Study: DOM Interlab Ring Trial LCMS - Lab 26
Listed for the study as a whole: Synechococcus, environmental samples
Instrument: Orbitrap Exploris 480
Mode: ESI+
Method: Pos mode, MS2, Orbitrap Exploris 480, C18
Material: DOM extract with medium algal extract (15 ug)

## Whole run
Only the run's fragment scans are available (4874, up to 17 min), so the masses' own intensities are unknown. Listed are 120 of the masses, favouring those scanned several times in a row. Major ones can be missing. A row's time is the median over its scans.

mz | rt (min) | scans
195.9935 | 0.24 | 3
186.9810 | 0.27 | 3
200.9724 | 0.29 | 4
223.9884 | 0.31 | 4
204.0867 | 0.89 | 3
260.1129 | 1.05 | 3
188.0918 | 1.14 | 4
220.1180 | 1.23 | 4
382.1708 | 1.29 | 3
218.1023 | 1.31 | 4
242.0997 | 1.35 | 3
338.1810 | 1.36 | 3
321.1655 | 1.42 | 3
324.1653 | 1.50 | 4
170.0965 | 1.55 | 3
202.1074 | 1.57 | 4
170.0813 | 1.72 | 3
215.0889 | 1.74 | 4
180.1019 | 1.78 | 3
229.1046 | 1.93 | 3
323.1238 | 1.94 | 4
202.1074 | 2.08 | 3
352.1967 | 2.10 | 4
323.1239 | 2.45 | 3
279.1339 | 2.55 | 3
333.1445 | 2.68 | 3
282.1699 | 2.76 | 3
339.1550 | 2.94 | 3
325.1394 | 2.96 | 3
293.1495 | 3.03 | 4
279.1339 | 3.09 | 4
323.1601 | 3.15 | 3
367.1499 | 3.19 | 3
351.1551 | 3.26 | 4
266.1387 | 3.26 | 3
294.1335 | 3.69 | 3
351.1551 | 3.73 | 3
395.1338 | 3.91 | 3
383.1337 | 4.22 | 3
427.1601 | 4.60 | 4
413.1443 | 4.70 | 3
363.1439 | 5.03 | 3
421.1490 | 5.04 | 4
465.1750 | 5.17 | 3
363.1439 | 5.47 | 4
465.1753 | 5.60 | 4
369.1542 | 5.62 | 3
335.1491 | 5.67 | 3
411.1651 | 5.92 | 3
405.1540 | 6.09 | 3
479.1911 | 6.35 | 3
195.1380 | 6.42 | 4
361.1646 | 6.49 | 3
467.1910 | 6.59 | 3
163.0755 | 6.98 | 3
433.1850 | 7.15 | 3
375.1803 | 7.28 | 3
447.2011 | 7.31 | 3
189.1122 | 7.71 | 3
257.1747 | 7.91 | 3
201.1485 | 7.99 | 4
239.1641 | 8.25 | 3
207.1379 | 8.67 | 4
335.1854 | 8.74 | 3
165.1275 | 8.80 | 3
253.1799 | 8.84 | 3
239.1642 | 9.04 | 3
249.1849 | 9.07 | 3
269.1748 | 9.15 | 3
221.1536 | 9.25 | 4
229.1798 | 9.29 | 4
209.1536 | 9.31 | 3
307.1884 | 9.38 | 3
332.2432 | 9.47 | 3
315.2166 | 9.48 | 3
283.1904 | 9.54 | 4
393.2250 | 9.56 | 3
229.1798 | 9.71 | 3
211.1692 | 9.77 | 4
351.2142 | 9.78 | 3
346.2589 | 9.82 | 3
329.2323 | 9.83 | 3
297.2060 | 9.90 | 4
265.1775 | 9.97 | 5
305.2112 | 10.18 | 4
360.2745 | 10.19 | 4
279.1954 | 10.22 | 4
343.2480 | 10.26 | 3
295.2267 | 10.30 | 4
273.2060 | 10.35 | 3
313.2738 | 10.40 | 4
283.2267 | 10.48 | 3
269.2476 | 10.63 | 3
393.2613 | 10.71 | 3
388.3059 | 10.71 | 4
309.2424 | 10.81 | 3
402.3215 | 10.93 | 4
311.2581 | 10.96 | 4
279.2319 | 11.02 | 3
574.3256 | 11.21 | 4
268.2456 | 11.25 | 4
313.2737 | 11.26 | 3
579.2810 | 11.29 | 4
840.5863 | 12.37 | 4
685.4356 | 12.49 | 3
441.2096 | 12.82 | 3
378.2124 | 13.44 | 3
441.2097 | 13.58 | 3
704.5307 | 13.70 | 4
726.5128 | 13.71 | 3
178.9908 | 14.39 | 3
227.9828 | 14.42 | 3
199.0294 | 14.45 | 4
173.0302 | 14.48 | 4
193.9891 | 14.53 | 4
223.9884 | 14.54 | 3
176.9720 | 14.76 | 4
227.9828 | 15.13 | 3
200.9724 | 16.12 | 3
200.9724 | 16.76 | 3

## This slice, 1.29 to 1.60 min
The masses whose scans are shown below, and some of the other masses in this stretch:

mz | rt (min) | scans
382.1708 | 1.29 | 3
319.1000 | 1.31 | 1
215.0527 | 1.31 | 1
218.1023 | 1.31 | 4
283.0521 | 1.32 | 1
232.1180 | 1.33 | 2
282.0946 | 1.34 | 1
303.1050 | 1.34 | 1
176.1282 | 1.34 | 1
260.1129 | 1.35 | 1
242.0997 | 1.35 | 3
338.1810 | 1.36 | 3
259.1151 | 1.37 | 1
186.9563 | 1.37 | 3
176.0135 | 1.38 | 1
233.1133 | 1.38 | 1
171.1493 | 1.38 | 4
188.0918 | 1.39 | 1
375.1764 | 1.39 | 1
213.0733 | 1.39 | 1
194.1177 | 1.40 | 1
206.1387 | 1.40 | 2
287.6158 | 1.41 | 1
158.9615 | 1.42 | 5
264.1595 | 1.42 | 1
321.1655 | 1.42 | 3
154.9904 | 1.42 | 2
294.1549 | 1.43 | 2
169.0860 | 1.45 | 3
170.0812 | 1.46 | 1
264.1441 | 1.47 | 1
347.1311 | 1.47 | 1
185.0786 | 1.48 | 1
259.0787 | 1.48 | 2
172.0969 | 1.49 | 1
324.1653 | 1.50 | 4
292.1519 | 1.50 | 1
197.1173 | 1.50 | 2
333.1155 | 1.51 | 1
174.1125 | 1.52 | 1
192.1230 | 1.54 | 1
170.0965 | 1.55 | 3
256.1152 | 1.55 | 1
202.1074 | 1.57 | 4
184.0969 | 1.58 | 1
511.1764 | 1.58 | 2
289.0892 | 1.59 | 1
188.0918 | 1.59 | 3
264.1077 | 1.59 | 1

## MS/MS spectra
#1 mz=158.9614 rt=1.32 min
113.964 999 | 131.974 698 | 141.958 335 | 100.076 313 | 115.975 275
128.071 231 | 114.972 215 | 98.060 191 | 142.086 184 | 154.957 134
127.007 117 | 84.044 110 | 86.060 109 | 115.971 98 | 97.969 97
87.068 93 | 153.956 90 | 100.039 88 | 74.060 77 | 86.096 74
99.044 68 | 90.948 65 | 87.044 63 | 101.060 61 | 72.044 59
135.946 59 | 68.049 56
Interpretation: Reads as salt cluster ion. This scan alone may not settle the call.

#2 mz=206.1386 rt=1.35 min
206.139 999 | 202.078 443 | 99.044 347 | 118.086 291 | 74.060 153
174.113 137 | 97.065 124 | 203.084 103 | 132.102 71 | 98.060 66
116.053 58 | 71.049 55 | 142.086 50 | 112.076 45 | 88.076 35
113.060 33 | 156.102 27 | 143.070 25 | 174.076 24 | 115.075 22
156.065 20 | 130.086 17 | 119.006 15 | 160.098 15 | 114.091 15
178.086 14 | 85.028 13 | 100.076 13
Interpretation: Losses from the precursor: CH4O to 174.113. Peaks explained: 174.113 C8H16NO3+, 132.102 C6H14NO2+, 118.086 C5H12NO2+, 99.044 C5H7O2+, 97.065 C6H9O+, 74.060 C3H8NO+. Best ion formula, uncertain: C9H20NO4+.

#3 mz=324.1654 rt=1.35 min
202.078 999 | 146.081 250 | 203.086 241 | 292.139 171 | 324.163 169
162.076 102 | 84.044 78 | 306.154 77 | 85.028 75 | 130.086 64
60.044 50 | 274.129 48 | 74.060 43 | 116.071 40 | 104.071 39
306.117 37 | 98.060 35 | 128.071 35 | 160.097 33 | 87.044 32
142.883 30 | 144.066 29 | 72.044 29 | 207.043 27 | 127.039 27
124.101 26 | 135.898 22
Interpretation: Losses from the precursor: CH4O to 292.139. Best ion formula, uncertain: C13H26NO8+. Some main peaks are unassigned, so the spectrum may be mixed.

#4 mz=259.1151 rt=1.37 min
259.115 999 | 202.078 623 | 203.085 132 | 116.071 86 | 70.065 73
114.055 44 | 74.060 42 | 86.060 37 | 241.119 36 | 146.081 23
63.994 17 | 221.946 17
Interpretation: Small ions: 116.071 C5H10NO2+, 114.055 C5H8NO2+, 86.060 C4H8NO+, 74.060 C3H8NO+, 70.065 C4H8N+. No formula scored well. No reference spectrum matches.

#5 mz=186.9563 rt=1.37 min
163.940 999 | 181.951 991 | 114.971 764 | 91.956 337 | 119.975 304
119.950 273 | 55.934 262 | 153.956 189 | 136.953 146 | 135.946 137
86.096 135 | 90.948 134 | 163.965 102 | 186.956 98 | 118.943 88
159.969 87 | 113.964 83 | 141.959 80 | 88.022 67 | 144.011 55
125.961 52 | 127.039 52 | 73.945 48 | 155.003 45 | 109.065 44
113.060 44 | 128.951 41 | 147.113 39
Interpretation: Reads as inorganic or metal-containing ion.

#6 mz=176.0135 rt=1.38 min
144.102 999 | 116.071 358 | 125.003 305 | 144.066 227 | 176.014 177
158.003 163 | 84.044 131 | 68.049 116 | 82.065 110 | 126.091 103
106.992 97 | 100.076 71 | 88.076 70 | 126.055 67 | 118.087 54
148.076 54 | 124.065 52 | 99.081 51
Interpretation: Losses from the precursor: H2O to 158.003. Small ions: 84.044 C4H6NO+. No formula scored well. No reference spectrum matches.

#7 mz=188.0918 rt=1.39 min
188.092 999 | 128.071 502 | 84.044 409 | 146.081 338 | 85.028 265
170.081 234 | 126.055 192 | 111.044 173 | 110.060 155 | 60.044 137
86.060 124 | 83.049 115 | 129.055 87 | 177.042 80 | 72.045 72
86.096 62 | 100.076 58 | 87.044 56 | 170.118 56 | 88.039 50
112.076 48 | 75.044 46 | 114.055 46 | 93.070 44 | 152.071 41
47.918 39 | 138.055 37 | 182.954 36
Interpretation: The ion is C8H14NO4+.

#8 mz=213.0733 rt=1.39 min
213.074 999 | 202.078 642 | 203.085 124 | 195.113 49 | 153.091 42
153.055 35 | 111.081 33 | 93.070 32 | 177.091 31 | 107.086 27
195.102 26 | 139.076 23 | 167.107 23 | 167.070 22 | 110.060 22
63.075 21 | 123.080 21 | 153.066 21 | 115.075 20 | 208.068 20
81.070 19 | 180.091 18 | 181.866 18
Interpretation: Small ions: 111.081 C7H11O+. No formula scored well. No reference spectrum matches.

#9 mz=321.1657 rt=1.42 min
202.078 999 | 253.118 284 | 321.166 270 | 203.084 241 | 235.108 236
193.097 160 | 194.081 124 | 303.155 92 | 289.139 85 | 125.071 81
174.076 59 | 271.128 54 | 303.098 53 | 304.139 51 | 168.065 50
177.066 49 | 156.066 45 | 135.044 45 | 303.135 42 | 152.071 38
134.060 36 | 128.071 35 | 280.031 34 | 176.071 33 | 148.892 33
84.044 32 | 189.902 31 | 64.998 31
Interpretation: Best ion formula, uncertain: C13H25N2O7+. This spectrum alone may not be enough to confirm it.

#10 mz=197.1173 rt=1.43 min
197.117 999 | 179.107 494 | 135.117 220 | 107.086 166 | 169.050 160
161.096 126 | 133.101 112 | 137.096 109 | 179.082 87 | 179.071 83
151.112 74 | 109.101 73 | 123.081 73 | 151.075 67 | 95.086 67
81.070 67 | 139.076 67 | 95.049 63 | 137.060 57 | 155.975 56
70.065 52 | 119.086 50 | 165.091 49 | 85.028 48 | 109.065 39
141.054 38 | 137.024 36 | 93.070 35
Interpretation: Losses from the precursor: H2O to 179.107, 2 H2O to 161.096, C2H4O2 to 137.096, CH2O2 + H2O to 133.101. Small ions: 151.112 C10H15O+, 137.096 C9H13O+, 135.117 C10H15+, 133.101 C10H13+, 107.086 C8H11+. No formula scored well. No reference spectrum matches.

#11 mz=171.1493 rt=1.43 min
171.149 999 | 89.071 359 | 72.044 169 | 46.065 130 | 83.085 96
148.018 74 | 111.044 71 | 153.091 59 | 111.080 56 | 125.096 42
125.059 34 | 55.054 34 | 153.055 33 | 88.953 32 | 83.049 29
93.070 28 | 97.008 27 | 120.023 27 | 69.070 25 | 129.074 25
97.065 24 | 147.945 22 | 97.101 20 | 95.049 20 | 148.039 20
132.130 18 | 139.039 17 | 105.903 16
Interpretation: Ion C9H19N2O+, likely [M+H]+ of C9H18N2O; structure open.
Chance of each structure for C9H18N2O [M+H]+: 44% 3-Cyclohexyl-1,1-dimethylurea, CN(C)C(=O)NC1CCCCC1; 56% something else

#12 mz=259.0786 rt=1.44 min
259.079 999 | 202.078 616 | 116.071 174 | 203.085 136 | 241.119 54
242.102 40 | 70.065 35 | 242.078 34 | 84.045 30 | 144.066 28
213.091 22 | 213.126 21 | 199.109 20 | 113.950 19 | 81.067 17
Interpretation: Small ions: 116.071 C5H10NO2+, 70.065 C4H8N+. No formula scored well. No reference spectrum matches.

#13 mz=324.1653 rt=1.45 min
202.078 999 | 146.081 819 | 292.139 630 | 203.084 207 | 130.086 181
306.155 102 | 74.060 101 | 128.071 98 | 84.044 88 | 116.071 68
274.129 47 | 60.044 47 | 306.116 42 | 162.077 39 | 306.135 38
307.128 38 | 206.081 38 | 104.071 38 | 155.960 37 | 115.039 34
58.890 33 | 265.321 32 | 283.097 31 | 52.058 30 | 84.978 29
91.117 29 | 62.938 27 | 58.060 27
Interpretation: Losses from the precursor: H2O to 306.155, CH4O to 292.139. Best ion formula, uncertain: C13H26NO8+.

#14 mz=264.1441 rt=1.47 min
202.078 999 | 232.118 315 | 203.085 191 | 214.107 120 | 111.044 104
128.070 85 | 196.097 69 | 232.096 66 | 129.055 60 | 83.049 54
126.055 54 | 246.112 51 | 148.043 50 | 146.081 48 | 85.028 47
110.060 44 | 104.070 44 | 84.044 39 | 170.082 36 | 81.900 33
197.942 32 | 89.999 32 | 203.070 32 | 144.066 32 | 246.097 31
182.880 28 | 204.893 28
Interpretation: Losses from the precursor: CH4O to 232.118. Best ion formula, uncertain: C11H22NO6+. This spectrum alone may not be enough to confirm it.

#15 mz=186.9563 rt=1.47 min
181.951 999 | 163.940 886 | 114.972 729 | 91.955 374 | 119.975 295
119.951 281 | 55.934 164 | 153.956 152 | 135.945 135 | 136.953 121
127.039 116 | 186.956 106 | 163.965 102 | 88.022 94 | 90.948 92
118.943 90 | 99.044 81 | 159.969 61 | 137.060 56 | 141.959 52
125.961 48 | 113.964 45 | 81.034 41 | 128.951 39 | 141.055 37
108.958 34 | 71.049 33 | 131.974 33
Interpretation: Reads as inorganic or metal-containing ion.

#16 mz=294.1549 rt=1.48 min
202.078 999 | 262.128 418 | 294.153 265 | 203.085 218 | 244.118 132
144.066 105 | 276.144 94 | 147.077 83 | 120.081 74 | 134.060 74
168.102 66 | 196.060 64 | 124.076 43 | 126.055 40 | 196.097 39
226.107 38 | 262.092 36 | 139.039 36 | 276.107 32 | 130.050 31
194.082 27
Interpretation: Losses from the precursor: CH4O to 262.128. Best ion formula, uncertain: C12H24NO7+.

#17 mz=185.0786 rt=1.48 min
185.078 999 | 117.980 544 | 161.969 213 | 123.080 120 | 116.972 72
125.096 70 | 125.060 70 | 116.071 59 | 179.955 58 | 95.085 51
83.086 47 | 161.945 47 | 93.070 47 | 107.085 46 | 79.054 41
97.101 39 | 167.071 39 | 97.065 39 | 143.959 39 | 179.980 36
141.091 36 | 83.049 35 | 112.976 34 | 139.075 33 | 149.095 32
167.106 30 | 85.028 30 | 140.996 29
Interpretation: Small ions: 116.071 C5H10NO2+, 107.085 C8H11+, 97.101 C7H13+, 83.086 C6H11+. No formula scored well. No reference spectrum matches.

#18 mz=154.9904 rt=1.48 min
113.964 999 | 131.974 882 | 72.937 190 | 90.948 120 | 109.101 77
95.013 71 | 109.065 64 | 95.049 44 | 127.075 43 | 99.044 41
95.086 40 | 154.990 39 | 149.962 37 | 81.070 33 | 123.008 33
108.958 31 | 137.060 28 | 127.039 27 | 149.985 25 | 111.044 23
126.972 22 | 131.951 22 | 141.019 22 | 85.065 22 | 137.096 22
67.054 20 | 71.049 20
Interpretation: Probably not a sample metabolite as such: iron adduct ion, FeC4H7N2O+.

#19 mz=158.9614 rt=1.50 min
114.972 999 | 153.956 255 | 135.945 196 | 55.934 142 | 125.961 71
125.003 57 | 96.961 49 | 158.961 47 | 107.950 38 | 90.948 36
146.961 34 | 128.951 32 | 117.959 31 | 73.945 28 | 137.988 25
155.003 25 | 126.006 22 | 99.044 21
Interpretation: Reads as salt cluster ion.

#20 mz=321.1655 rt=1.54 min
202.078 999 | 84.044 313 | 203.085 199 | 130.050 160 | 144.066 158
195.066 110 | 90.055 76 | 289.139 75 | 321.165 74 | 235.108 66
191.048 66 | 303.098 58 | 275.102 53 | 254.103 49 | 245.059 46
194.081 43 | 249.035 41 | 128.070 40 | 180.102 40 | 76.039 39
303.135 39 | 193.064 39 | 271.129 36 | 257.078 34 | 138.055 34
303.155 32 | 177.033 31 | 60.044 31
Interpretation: Small ions: 144.066 C6H10NO3+, 130.050 C5H8NO3+, 90.055 C3H8NO2+, 84.044 C4H6NO+. Possible markers: 84.044 (glutamate or glutamine fragment). No formula scored well. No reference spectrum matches.

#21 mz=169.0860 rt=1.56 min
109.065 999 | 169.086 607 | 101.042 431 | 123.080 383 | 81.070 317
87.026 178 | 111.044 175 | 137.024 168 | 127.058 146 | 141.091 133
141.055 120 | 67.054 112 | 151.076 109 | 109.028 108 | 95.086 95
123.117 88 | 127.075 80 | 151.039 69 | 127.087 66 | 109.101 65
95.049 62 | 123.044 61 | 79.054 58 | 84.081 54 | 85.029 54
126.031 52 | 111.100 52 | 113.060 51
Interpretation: Losses from the precursor: CO to 141.091, C2H4 to 141.055, CH2O2 to 123.080, C2H4O2 to 109.065. Fragments: 123.080 C8H11O+, 111.044 C6H7O2+, 109.065 C7H9O+, 81.070 C6H9+. Ion C9H13O3+, likely [M+H]+ of C9H12O3; structure open.

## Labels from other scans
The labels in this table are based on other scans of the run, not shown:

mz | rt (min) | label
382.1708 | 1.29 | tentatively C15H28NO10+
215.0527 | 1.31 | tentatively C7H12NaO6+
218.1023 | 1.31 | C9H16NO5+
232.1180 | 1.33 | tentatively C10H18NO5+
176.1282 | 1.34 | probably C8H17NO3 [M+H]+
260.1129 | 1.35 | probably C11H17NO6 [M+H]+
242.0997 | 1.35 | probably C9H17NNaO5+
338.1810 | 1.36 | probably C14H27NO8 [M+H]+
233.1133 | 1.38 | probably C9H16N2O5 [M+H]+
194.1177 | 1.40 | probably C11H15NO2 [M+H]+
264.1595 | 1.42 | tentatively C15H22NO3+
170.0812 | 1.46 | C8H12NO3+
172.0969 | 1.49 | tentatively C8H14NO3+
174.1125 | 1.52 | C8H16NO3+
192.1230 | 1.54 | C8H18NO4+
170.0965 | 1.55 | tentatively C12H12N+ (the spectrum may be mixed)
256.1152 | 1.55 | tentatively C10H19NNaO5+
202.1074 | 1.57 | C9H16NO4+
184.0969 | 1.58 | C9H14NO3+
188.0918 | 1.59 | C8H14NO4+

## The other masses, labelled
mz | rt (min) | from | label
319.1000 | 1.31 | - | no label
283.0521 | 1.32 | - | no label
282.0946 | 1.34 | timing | probably [M+Na]+ of the molecule that gives 260.1129 (C11H17NO6)
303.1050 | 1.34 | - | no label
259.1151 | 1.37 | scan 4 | no label
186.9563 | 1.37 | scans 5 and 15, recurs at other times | probably an inorganic or metal-containing ion (perhaps background, or a peak's tail)
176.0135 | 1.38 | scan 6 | no label
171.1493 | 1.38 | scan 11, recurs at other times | probably C9H18N2O [M+H]+ (perhaps background, or a peak's tail)
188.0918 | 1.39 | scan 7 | C8H14NO4+
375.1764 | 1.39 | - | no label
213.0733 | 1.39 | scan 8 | no label
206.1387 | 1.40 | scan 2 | tentatively C9H20NO4+
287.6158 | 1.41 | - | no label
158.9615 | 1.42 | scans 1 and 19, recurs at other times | probably a salt cluster ion (perhaps background, or a peak's tail)
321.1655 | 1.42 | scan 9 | tentatively C13H25N2O7+
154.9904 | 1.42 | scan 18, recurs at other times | probably an iron adduct ion (perhaps background, or a peak's tail)
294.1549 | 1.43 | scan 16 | tentatively C12H24NO7+
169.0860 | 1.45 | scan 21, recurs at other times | probably C9H12O3 [M+H]+ (perhaps background, or a peak's tail)
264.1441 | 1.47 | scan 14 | tentatively C11H22NO6+
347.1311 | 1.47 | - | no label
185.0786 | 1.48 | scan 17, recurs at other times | no label (perhaps background, or a peak's tail)
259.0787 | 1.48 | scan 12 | no label
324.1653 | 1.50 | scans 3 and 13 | tentatively C13H26NO8+ (the spectrum may be mixed)
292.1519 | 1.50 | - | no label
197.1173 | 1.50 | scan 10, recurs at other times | no label (perhaps background, or a peak's tail)
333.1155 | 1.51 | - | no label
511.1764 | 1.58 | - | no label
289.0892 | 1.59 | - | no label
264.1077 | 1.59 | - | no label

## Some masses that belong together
- At 1.35 min, 2 masses probably come from one molecule, C11H17NO6: 260.1129 [M+H]+ and 282.0946 [M+Na]+.